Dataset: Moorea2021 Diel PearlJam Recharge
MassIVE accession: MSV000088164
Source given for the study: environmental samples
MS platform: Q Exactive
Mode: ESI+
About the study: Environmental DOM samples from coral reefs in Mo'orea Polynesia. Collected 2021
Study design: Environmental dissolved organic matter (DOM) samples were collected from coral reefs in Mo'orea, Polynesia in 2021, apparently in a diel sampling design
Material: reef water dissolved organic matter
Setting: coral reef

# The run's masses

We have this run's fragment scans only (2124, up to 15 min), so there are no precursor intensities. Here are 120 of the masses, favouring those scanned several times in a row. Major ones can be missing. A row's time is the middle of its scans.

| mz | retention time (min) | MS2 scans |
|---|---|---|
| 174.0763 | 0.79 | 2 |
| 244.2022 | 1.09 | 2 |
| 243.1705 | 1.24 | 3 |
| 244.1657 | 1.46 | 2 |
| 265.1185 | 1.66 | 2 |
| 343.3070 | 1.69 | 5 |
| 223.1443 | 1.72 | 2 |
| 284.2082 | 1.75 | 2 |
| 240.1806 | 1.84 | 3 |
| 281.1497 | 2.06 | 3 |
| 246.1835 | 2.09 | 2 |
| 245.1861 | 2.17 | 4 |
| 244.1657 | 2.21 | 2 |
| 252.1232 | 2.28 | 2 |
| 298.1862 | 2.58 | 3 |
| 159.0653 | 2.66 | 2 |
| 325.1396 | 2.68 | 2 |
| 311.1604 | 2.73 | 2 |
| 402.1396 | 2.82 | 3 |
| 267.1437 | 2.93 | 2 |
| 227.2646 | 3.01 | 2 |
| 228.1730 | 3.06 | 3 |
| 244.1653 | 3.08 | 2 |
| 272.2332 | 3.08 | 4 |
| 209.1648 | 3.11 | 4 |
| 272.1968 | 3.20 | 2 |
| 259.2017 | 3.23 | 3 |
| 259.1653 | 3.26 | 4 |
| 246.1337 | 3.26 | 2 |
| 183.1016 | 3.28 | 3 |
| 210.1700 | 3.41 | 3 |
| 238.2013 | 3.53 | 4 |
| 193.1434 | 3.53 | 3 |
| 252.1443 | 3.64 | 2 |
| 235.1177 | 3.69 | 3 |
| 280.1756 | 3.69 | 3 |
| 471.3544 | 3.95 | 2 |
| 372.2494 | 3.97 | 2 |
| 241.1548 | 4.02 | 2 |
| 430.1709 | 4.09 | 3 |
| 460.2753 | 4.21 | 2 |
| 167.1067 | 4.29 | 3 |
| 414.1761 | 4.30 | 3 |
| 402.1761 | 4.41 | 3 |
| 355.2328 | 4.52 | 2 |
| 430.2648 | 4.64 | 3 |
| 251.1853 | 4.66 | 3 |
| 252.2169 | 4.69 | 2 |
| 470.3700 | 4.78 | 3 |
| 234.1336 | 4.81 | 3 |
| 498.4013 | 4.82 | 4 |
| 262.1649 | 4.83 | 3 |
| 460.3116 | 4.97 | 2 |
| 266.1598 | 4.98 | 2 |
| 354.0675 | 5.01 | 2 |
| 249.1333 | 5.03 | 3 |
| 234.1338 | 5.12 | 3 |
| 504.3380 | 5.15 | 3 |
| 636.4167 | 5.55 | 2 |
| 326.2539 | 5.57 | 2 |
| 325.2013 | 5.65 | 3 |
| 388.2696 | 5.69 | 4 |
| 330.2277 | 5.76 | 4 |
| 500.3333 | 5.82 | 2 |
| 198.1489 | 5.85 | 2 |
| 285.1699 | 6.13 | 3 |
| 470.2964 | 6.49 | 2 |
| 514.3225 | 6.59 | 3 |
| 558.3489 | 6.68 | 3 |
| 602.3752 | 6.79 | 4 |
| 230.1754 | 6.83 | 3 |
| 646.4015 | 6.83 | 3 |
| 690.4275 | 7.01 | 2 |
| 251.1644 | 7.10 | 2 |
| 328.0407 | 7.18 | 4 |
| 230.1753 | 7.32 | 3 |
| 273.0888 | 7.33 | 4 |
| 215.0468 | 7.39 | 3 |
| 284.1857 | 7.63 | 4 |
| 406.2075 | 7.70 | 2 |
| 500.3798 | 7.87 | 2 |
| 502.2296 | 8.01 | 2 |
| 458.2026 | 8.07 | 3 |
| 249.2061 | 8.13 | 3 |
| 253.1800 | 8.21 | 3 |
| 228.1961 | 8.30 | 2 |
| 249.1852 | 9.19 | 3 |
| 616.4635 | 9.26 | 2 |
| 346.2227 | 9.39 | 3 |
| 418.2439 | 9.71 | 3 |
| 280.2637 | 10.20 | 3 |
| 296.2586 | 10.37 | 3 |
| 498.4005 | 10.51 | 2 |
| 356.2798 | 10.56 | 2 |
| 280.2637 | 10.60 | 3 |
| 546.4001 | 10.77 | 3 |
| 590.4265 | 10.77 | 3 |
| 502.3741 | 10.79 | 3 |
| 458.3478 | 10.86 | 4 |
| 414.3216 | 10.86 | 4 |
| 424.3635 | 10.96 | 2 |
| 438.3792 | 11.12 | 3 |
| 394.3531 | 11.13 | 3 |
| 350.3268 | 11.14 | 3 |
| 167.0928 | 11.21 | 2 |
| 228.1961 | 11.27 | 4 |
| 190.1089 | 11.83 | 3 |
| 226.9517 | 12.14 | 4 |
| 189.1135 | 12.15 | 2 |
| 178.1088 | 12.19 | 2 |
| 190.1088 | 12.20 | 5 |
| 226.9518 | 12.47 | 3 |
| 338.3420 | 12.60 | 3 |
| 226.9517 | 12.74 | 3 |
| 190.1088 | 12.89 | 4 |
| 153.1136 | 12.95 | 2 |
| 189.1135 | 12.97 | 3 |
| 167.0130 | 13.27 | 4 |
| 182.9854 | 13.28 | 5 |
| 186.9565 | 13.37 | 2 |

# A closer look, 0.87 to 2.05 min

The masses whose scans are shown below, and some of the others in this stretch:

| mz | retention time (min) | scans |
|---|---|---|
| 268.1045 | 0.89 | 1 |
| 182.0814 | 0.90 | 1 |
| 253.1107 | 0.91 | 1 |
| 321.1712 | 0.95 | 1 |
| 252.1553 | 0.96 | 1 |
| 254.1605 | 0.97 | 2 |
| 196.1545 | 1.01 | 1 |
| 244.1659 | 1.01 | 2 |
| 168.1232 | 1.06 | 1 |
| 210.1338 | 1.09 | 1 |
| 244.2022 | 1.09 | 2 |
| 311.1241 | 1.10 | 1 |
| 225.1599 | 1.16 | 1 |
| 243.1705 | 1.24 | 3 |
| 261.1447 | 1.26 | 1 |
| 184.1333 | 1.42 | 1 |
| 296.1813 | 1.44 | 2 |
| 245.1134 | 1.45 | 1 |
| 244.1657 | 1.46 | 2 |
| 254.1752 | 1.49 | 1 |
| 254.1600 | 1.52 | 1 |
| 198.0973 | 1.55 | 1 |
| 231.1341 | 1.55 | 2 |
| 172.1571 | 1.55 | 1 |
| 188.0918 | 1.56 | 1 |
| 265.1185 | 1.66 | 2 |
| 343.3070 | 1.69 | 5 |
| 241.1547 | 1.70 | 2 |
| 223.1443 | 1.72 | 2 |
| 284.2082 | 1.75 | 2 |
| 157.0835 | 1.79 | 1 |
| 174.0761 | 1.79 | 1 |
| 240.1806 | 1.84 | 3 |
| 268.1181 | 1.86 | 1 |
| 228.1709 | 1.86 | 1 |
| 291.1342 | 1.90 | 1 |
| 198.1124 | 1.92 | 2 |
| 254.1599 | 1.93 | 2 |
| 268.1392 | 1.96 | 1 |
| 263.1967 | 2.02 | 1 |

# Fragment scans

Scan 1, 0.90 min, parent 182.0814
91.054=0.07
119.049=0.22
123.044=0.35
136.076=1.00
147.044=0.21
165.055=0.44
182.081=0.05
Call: [M+H]+, C9H11NO3, C(c1ccc(O)cc1)C(N)C(=O)O, Tyrosine [level 2]. (Organic acids and derivatives / Carboxylic acids and derivatives)

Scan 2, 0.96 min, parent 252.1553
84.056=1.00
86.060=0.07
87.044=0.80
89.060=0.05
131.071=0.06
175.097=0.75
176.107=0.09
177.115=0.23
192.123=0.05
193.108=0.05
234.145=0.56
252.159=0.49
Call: C9H22N3O5+ fits the precursor's mass; [M+H]+ of C9H21N3O5. Structure not assigned.

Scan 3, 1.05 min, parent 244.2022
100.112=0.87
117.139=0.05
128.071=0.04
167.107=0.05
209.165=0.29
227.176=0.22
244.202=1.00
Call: Mass differences fit NH3 to 227.176, H2O + NH3 to 209.165. [M+H]+ of C12H25N3O2; best candidate, uncertain: N'-(6-aminohexyl)hexanediamide, NCCCCCCNC(=O)CCCCC(N)=O. Confidence 0.52.
Candidates for C12H25N3O2 [M+H]+, with the chance of each: 0.52 N'-(6-aminohexyl)hexanediamide, NCCCCCCNC(=O)CCCCC(N)=O | 0.48 none of these

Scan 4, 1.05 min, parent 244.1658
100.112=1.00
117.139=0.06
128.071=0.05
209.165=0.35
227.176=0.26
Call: Ion formula probably C11H22N3O3+. A better scan would help confirm this. Confidence 0.73.

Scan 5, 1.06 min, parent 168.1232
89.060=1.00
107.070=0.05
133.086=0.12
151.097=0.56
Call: Mass differences fit NH3 to 151.097, H2O + NH3 to 133.086. [M+NH4]+ of C6H14O4, probably Triethylene glycol, OCCOCCOCCO. Confidence 0.81.
Candidates for C6H14O4 [M+NH4]+, with the chance of each: 0.81 Triethylene glycol, OCCOCCOCCO | 0.19 none of these

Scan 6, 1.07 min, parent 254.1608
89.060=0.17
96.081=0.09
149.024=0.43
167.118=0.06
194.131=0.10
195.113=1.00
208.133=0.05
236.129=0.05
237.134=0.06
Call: C11H20N5O2+; most likely C11H19N5O2 as [M+H]+. No structure assigned. A better scan would help confirm this. Confidence 0.79.
Candidates for C11H19N5O2 [M+H]+, with the chance of each: 0.48 Verpacamide A, NC(N)=NCCCC1NC(=O)C2CCCN2C1=O | 0.52 none of these

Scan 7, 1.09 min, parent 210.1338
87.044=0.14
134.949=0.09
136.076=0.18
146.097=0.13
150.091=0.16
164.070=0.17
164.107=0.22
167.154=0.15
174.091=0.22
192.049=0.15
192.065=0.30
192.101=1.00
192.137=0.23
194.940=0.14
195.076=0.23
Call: Ion formula probably C8H20NO5+. The call may need more than this one scan.

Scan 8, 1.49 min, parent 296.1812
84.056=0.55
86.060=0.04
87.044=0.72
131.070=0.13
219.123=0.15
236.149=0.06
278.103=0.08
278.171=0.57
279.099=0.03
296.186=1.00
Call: Mass differences fit H2O to 278.171. Fragments with one fitting formula: 131.070 C6H11O3+, 87.044 C4H7O2+, 86.060 C4H8NO+, 84.056 C3H6N3+. Ranked ion formulas (unconfirmed): C11H26N3O6+, score 0.13.

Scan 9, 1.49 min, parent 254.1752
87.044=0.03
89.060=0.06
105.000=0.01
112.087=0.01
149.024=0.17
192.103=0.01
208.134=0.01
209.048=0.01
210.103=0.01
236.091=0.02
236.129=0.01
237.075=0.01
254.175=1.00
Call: Ion formula probably C14H24NO3+. A better scan would help confirm this.

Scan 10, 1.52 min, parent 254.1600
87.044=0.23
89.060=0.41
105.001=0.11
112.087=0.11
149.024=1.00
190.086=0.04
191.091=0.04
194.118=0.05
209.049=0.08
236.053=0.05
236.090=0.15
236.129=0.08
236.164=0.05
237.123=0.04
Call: Ion formula probably C10H24NO6+. A better scan would help confirm this.

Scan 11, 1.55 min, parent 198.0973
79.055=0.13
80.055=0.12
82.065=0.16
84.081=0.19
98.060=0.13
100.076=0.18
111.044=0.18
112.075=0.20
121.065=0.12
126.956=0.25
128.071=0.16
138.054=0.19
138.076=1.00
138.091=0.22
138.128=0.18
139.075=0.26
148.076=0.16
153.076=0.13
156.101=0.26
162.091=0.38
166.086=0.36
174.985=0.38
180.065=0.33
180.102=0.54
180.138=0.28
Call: Mass differences fit CH3NO to 153.076, C2H4O2 to 138.076. Fragments with one fitting formula: 153.076 C5H13O5+.

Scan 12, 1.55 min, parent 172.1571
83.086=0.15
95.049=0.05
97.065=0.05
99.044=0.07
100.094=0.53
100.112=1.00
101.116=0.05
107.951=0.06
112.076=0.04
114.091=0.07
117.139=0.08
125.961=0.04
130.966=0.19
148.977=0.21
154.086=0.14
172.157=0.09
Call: Fragments with one fitting formula: 117.139 C6H17N2+, 114.091 C6H12NO+, 100.112 C6H14N+.

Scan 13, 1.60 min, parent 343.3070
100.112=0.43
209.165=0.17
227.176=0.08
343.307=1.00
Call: [M+H]+ of C18H38N4O2; best candidate, uncertain: N,N'-bis(6-aminohexyl)hexanediamide, NCCCCCCNC(=O)CCCCC(=O)NCCCCCCN. Confidence 0.58.
Candidates for C18H38N4O2 [M+H]+, with the chance of each: 0.58 N,N'-bis(6-aminohexyl)hexanediamide, NCCCCCCNC(=O)CCCCC(=O)NCCCCCCN | 0.42 none of these

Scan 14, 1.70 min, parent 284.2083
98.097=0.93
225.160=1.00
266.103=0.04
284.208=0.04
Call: Fragments with one fitting formula: 98.097 C6H12N+.

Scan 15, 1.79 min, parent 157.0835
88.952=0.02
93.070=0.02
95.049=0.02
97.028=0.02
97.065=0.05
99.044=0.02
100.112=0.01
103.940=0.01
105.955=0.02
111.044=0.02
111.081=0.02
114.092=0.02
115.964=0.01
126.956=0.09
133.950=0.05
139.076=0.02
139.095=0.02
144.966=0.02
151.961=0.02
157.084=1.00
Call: Ion formula probably C6H14NaO3+. Another ion of the same compound would help confirm this.

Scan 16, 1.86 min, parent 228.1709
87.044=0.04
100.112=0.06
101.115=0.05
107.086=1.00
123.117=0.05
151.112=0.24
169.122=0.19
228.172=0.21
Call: Fragments with one fitting formula: 169.122 C10H17O2+, 151.112 C10H15O+, 123.117 C9H15+, 107.086 C8H11+, 100.112 C6H14N+. Ranked ion formulas (unconfirmed): C11H22N3O2+, score 0.79. If right, neutral C11H21N3O2, [M+H]+.

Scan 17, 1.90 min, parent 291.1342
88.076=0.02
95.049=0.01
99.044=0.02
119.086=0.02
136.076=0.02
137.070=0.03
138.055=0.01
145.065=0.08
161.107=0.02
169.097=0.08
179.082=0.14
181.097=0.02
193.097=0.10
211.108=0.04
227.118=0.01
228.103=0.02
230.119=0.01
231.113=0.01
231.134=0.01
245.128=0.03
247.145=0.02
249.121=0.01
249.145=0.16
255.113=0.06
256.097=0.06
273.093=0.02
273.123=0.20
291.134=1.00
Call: Mass differences fit H2O to 273.123, H2O + NH3 to 256.097, 2 H2O to 255.113, CH2O2 to 245.128. C15H19N2O4+; most likely C15H18N2O4 as [M+H]+. No structure assigned. Confidence 0.72.

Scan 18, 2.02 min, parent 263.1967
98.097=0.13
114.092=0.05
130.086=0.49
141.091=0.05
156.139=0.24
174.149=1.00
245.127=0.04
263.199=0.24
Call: C12H27N2O4+; most likely C12H26N2O4 as [M+H]+. No structure assigned. Confidence 0.96.

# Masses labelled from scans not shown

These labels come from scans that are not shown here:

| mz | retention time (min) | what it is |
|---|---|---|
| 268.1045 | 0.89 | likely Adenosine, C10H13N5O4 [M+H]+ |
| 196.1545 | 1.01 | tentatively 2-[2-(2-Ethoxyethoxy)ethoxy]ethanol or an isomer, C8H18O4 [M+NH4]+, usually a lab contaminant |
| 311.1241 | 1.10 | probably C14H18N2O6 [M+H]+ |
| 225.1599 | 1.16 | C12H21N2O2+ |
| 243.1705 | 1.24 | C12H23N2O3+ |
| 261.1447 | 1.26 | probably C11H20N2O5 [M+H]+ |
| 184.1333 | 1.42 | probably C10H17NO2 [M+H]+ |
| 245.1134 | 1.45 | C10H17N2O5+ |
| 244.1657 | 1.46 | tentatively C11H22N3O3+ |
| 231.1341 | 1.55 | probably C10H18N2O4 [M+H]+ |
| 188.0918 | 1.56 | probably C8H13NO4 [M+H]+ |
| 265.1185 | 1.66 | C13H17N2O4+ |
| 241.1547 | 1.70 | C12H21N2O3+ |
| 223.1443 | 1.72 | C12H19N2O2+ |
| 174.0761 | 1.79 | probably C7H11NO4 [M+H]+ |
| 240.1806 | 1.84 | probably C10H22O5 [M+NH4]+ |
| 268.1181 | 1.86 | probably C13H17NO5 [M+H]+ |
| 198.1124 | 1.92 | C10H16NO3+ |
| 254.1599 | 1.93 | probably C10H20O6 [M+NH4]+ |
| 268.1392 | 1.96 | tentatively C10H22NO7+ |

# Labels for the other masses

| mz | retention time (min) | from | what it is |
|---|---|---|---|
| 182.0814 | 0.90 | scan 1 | putatively Tyrosine, C9H11NO3 [M+H]+ |
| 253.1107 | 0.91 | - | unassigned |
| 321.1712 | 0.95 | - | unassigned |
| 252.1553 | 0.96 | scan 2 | probably C9H21N3O5 [M+H]+ |
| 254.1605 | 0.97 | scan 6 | probably C11H19N5O2 [M+H]+ |
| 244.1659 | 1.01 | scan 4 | tentatively C11H22N3O3+ |
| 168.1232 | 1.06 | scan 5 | likely Triethylene glycol, C6H14O4 [M+NH4]+, usually a lab contaminant |
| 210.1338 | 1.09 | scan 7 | tentatively C8H20NO5+ |
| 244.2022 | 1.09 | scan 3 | tentatively N'-(6-aminohexyl)hexanediamide, C12H25N3O2 [M+H]+, usually a lab contaminant |
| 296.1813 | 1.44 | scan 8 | unassigned |
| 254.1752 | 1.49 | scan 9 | tentatively C14H24NO3+ |
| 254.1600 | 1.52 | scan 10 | tentatively C10H24NO6+ |
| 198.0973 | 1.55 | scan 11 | unassigned |
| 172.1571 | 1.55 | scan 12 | unassigned |
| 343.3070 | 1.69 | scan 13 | tentatively N,N'-bis(6-aminohexyl)hexanediamide, C18H38N4O2 [M+H]+, usually a lab contaminant |
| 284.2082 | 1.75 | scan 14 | unassigned |
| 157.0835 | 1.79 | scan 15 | tentatively C6H14NaO3+ |
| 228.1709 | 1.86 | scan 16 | unassigned |
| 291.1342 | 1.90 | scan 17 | probably C15H18N2O4 [M+H]+ |
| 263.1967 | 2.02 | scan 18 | probably C12H26N2O4 [M+H]+ |